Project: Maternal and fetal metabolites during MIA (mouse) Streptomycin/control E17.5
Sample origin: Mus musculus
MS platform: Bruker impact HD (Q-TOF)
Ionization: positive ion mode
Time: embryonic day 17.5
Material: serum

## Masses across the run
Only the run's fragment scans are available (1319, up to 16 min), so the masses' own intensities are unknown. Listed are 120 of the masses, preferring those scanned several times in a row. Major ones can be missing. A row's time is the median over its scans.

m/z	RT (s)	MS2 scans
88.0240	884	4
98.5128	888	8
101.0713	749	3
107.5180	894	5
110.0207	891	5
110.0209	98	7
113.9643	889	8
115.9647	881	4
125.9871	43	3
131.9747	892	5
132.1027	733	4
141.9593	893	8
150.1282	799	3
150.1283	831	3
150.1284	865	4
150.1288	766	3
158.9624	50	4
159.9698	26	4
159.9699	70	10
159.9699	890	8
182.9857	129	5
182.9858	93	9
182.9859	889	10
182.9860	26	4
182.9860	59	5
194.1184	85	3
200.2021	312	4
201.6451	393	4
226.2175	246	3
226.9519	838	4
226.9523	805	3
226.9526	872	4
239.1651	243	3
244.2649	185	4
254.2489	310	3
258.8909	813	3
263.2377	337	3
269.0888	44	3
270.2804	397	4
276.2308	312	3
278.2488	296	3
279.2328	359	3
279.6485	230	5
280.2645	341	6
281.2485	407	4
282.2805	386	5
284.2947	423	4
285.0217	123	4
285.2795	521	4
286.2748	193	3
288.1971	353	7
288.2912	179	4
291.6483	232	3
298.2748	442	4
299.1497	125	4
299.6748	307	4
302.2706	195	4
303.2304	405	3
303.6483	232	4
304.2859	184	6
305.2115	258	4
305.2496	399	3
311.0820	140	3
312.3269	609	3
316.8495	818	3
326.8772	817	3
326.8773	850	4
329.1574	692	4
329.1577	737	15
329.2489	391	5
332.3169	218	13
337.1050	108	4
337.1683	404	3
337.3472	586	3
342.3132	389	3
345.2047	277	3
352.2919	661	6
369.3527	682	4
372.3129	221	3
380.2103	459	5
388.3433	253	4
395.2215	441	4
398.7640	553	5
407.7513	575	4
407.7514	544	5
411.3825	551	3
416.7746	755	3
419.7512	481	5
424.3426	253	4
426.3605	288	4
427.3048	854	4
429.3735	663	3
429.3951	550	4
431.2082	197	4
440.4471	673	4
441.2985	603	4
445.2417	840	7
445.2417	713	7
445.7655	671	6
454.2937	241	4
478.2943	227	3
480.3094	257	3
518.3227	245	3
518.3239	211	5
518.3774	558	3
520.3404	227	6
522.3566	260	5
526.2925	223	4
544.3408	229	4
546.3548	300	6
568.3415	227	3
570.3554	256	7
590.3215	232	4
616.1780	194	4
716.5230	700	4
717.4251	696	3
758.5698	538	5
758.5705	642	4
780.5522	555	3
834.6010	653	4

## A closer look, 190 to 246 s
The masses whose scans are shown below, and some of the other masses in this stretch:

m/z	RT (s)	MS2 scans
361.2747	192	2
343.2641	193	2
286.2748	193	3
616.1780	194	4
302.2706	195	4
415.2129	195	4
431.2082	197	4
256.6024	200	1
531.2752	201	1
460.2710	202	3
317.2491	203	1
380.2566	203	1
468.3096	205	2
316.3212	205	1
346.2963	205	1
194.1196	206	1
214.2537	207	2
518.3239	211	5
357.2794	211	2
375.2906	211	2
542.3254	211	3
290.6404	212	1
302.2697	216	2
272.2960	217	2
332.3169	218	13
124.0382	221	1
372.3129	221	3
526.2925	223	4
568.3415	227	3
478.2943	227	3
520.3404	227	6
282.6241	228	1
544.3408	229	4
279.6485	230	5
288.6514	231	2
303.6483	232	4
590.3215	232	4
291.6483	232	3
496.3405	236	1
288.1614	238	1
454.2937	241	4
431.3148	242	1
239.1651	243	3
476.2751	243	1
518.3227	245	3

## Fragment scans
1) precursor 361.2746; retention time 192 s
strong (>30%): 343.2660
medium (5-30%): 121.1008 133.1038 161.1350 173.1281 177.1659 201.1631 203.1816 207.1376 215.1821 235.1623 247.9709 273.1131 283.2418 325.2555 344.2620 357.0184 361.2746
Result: Composition C23H37O3+; not identified further. Estimated probability 1.00.
Fragment ions: m/z 121.1008 C9H13+ | m/z 201.1631 C15H21+ | m/z 203.1816 C15H23+ | m/z 207.1376 C13H19O2+ | m/z 283.2418 C21H31+ | m/z 325.2555 C23H33O+ | m/z 343.2660 C23H35O2+ | m/z 361.2746 precursor

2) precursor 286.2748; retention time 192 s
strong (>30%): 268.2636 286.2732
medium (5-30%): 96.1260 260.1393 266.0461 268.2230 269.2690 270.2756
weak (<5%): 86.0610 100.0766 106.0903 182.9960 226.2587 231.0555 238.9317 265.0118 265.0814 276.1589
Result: Ion C17H36NO2+, likely [M+H]+ of C17H35NO2; structure open. This scan alone may not settle the call. Estimated probability 0.76.
Fragment ions: m/z 100.0766 C5H10NO+ | m/z 268.2636 C17H34NO+ | m/z 286.2732 precursor

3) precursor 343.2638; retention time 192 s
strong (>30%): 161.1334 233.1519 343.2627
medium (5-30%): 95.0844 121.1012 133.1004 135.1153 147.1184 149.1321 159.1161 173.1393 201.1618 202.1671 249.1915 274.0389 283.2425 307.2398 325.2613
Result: Composition C23H35O2+; not identified further.

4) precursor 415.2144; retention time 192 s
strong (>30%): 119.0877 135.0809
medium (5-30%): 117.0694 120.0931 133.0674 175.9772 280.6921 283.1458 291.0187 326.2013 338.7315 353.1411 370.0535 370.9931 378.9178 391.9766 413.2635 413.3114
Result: Best ion formula, uncertain: C24H31O6+. This scan alone may not settle the call. Some main peaks are unassigned, so the spectrum may be mixed.

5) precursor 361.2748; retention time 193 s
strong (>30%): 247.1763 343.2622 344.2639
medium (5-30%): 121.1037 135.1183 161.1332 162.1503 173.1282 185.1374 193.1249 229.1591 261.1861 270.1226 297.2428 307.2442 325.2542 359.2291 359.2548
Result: Composition C23H37O3+; not identified further. Some main peaks are unassigned, so the spectrum may be mixed.

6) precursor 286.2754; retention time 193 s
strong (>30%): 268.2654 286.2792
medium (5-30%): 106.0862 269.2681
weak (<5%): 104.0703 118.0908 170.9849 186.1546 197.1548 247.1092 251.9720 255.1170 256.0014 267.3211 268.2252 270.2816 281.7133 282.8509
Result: Candidate ion formulas, none certain: C17H36NO2+, score 0.88. If right, neutral C17H35NO2, [M+H]+. If C17H36NO2+: assigned product ions: 268.2654 C17H34NO+, 106.0862 C4H12NO2+, 104.0703 C4H10NO2+. Neutral losses: H2O to 268.2654.

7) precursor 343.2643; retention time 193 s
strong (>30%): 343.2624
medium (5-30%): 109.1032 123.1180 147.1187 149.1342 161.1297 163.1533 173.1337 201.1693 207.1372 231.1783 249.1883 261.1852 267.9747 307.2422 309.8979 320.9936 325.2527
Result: Best ion formula, uncertain: C23H35O2+.

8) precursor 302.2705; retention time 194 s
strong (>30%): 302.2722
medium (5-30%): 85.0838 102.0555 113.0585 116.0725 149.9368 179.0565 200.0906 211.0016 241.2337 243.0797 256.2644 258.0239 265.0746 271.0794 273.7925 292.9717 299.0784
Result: Best ion formula, uncertain: C17H36NO3+.

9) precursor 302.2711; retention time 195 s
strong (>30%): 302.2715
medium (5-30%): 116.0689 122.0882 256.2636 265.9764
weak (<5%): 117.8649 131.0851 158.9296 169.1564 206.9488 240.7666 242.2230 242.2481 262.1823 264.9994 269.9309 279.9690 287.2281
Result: Composition C17H36NO3+; not identified further. This scan alone may not settle the call.

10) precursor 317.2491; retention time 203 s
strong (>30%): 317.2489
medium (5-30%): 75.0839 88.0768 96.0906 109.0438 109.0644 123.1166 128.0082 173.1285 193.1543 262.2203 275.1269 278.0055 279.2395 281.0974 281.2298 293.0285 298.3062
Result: Best ion formula, uncertain: C21H33O2+.

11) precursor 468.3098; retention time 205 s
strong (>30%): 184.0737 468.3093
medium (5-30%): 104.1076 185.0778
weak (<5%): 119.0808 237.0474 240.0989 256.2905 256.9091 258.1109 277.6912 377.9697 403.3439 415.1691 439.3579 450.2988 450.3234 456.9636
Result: Level 3: LPC 14:0 | C22H46NO7P | [M+H]+. Branching and the place of the chain on the backbone are not determined.
Fragment ions: m/z 104.1076 C5H14NO+ | m/z 184.0737 C5H15NO4P+ | m/z 240.0989 C8H19NO5P+ | m/z 258.1109 C8H21NO6P+ | m/z 450.2988 C22H45NO6P+ | m/z 468.3093 precursor

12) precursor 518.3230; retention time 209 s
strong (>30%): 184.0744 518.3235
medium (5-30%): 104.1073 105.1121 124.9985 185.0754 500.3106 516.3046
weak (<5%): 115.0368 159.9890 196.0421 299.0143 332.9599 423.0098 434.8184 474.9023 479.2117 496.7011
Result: Lipid: LPC 18:3 (C26H48NO7P, [M+H]+).
Fragment ions: m/z 104.1073 C5H14NO+ | m/z 184.0744 C5H15NO4P+ | m/z 500.3106 C26H47NO6P+ | m/z 518.3235 precursor

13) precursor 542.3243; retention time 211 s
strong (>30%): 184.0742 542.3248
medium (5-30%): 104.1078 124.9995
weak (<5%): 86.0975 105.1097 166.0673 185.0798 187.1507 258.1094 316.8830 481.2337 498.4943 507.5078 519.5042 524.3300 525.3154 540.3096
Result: Fragments are those of a lysophosphatidylcholine. Mass fits LPC 20:5, C28H48NO7P, as [M+H]+.
Fragment ions: m/z 86.0975 C5H12N+ | m/z 104.1078 C5H14NO+ | m/z 124.9995 C2H6O4P+ | m/z 184.0742 C5H15NO4P+ | m/z 542.3248 precursor

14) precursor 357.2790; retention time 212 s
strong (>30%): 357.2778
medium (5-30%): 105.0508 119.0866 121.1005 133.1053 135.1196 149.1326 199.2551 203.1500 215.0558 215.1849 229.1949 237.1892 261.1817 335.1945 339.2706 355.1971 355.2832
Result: Best ion formula, uncertain: C24H37O2+.

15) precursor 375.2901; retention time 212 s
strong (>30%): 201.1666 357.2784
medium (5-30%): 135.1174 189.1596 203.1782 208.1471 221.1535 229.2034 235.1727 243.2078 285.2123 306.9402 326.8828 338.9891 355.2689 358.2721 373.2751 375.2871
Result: Composition C24H39O3+; not identified further. Some main peaks are unassigned, so the spectrum may be mixed.

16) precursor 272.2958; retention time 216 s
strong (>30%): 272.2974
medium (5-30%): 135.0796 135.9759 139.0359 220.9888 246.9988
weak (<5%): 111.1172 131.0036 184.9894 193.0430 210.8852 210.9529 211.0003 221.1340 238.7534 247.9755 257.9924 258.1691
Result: Best ion formula, uncertain: C17H38NO+. This scan alone may not settle the call.

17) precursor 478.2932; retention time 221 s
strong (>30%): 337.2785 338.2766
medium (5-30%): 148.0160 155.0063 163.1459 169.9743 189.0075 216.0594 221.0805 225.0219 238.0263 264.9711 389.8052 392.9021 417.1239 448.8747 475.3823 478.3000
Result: Best ion formula, uncertain: C23H45NO7P+. Some main peaks are unassigned, so the spectrum may be mixed.

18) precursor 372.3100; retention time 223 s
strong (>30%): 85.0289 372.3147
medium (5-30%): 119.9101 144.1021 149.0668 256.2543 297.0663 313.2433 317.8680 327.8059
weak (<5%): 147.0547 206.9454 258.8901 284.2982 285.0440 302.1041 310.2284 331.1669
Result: Best ion formula, uncertain: C21H42NO4+.

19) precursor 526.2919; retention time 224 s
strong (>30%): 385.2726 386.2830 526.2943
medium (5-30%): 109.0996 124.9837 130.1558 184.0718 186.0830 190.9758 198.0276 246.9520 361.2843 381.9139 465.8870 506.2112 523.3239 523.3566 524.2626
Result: Best ion formula, uncertain: C27H45NO7P+.

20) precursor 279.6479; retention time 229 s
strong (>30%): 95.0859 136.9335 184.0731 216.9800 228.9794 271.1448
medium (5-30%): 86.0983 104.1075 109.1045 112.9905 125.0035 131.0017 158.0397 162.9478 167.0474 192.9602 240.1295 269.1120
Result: No annotation.

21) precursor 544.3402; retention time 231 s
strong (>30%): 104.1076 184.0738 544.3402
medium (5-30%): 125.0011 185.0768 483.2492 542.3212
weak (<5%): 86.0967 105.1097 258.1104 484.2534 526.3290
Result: lysophosphatidylcholine; LPC 20:4; C28H50NO7P; [M+H]+. Double-bond position and branching are not determined.
Fragment ions: m/z 86.0967 C5H12N+ | m/z 104.1076 C5H14NO+ | m/z 125.0011 C2H6O4P+ | m/z 184.0738 C5H15NO4P+ | m/z 526.3290 C28H49NO6P+ | m/z 544.3402 precursor

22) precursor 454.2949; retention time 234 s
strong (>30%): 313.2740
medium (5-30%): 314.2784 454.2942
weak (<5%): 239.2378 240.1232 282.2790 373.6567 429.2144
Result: LPE 16:0, C21H44NO7P, [M+H]+; lysophosphatidylethanolamine by its class-specific fragments.
Fragment ions: m/z 313.2740 C19H37O3+ | m/z 454.2942 precursor

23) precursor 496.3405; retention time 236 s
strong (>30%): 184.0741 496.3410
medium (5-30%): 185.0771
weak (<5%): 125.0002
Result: Composition C24H51NO7P+; not identified further. Estimated probability 0.99. Likely class: Glycerophospholipids.
Fragment ions: m/z 125.0002 C2H6O4P+ | m/z 184.0741 C5H15NO4P+ | m/z 496.3410 precursor

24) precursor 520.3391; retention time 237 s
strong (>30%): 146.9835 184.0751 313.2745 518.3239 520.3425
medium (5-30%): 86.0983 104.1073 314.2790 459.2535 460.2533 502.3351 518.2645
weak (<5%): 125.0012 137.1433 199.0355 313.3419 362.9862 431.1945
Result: Composition C26H51NO7P+; not identified further. Estimated probability 0.99. Likely class: Glycerophospholipids.
Fragment ions: m/z 104.1073 C5H14NO+ | m/z 146.9835 C4H4O4P+ | m/z 313.2745 C19H37O3+ | m/z 520.3425 precursor

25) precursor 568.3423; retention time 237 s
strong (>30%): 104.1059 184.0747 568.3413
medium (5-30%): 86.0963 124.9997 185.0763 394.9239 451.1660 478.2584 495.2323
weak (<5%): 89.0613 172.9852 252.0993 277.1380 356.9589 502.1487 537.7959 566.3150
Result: Level 3: LPC 22:6 | C30H50NO7P | [M+H]+.
Fragment ions: m/z 86.0963 C5H12N+ | m/z 104.1059 C5H14NO+ | m/z 124.9997 C2H6O4P+ | m/z 172.9852 C2H6O7P+ | m/z 252.0993 C9H19NO5P+ | m/z 568.3413 precursor

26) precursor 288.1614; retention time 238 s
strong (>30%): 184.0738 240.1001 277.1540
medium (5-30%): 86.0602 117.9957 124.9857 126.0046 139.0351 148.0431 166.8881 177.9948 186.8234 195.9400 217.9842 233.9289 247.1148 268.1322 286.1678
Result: Unknown.

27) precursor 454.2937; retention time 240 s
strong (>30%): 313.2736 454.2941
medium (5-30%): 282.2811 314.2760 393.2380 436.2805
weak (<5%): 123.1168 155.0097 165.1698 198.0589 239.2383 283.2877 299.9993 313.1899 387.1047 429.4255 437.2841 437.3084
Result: Level 3: LPE 16:0 | C21H44NO7P | [M+H]+.
Fragment ions: m/z 239.2383 C16H31O+ | m/z 282.2811 C18H36NO+ | m/z 313.2736 C19H37O3+ | m/z 393.2380 C19H38O6P+ | m/z 436.2805 C21H43NO6P+ | m/z 454.2941 precursor

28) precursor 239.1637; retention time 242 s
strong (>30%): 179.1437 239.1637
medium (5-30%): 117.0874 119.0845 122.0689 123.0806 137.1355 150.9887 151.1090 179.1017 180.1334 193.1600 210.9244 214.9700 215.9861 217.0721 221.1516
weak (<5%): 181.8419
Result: Best ion formula, uncertain: C14H23O3+.

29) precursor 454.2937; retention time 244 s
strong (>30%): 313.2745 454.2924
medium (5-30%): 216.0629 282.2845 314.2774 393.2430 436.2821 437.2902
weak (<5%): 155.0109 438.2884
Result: lysophosphatidylethanolamine; LPE 16:0; C21H44NO7P; [M+H]+.
Fragment ions: m/z 216.0629 C5H15NO6P+ | m/z 313.2745 C19H37O3+ | m/z 393.2430 C19H38O6P+ | m/z 436.2821 C21H43NO6P+ | m/z 454.2924 precursor

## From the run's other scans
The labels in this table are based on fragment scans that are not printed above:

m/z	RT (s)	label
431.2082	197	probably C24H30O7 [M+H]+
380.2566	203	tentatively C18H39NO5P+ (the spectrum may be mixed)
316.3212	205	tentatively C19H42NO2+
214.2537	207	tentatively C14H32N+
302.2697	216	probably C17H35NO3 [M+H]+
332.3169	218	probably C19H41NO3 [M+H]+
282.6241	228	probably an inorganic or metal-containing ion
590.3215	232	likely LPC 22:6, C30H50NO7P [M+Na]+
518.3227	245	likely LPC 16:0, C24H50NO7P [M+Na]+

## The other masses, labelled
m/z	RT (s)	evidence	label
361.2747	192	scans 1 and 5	C23H37O3+
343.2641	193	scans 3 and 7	probably C23H35O2+
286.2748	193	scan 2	probably C17H35NO2 [M+H]+
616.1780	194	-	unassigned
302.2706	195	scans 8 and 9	tentatively C17H36NO3+
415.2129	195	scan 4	tentatively C24H31O6+ (the spectrum may be mixed)
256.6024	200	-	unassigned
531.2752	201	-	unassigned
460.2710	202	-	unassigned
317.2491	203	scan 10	tentatively C21H33O2+
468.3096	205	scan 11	LPC 14:0, C22H46NO7P [M+H]+
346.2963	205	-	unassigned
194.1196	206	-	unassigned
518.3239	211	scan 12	LPC 18:3, C26H48NO7P [M+H]+
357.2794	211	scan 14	tentatively C24H37O2+
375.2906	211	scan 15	probably C24H39O3+ (the spectrum may be mixed)
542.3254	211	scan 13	LPC 20:5, C28H48NO7P [M+H]+
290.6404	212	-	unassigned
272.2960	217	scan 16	tentatively C17H38NO+
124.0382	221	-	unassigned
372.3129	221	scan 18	tentatively C21H42NO4+
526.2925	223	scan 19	tentatively C27H45NO7P+
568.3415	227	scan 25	LPC 22:6, C30H50NO7P [M+H]+
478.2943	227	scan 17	tentatively C23H45NO7P+ (the spectrum may be mixed)
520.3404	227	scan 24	C26H51NO7P+
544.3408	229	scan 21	LPC 20:4, C28H50NO7P [M+H]+
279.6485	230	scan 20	unassigned
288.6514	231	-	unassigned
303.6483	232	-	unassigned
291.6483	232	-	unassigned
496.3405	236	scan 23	C24H51NO7P+
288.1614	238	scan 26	unassigned
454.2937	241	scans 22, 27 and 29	LPE 16:0, C21H44NO7P [M+H]+
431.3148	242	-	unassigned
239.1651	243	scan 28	tentatively C14H23O3+
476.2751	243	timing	probably [M+Na]+ of the molecule that gives 454.2937 (LPE 16:0)

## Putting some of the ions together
- At 241 s, 2 masses probably come from one molecule, LPE 16:0 (C21H44NO7P): 454.2937 [M+H]+ and 476.2751 [M+Na]+.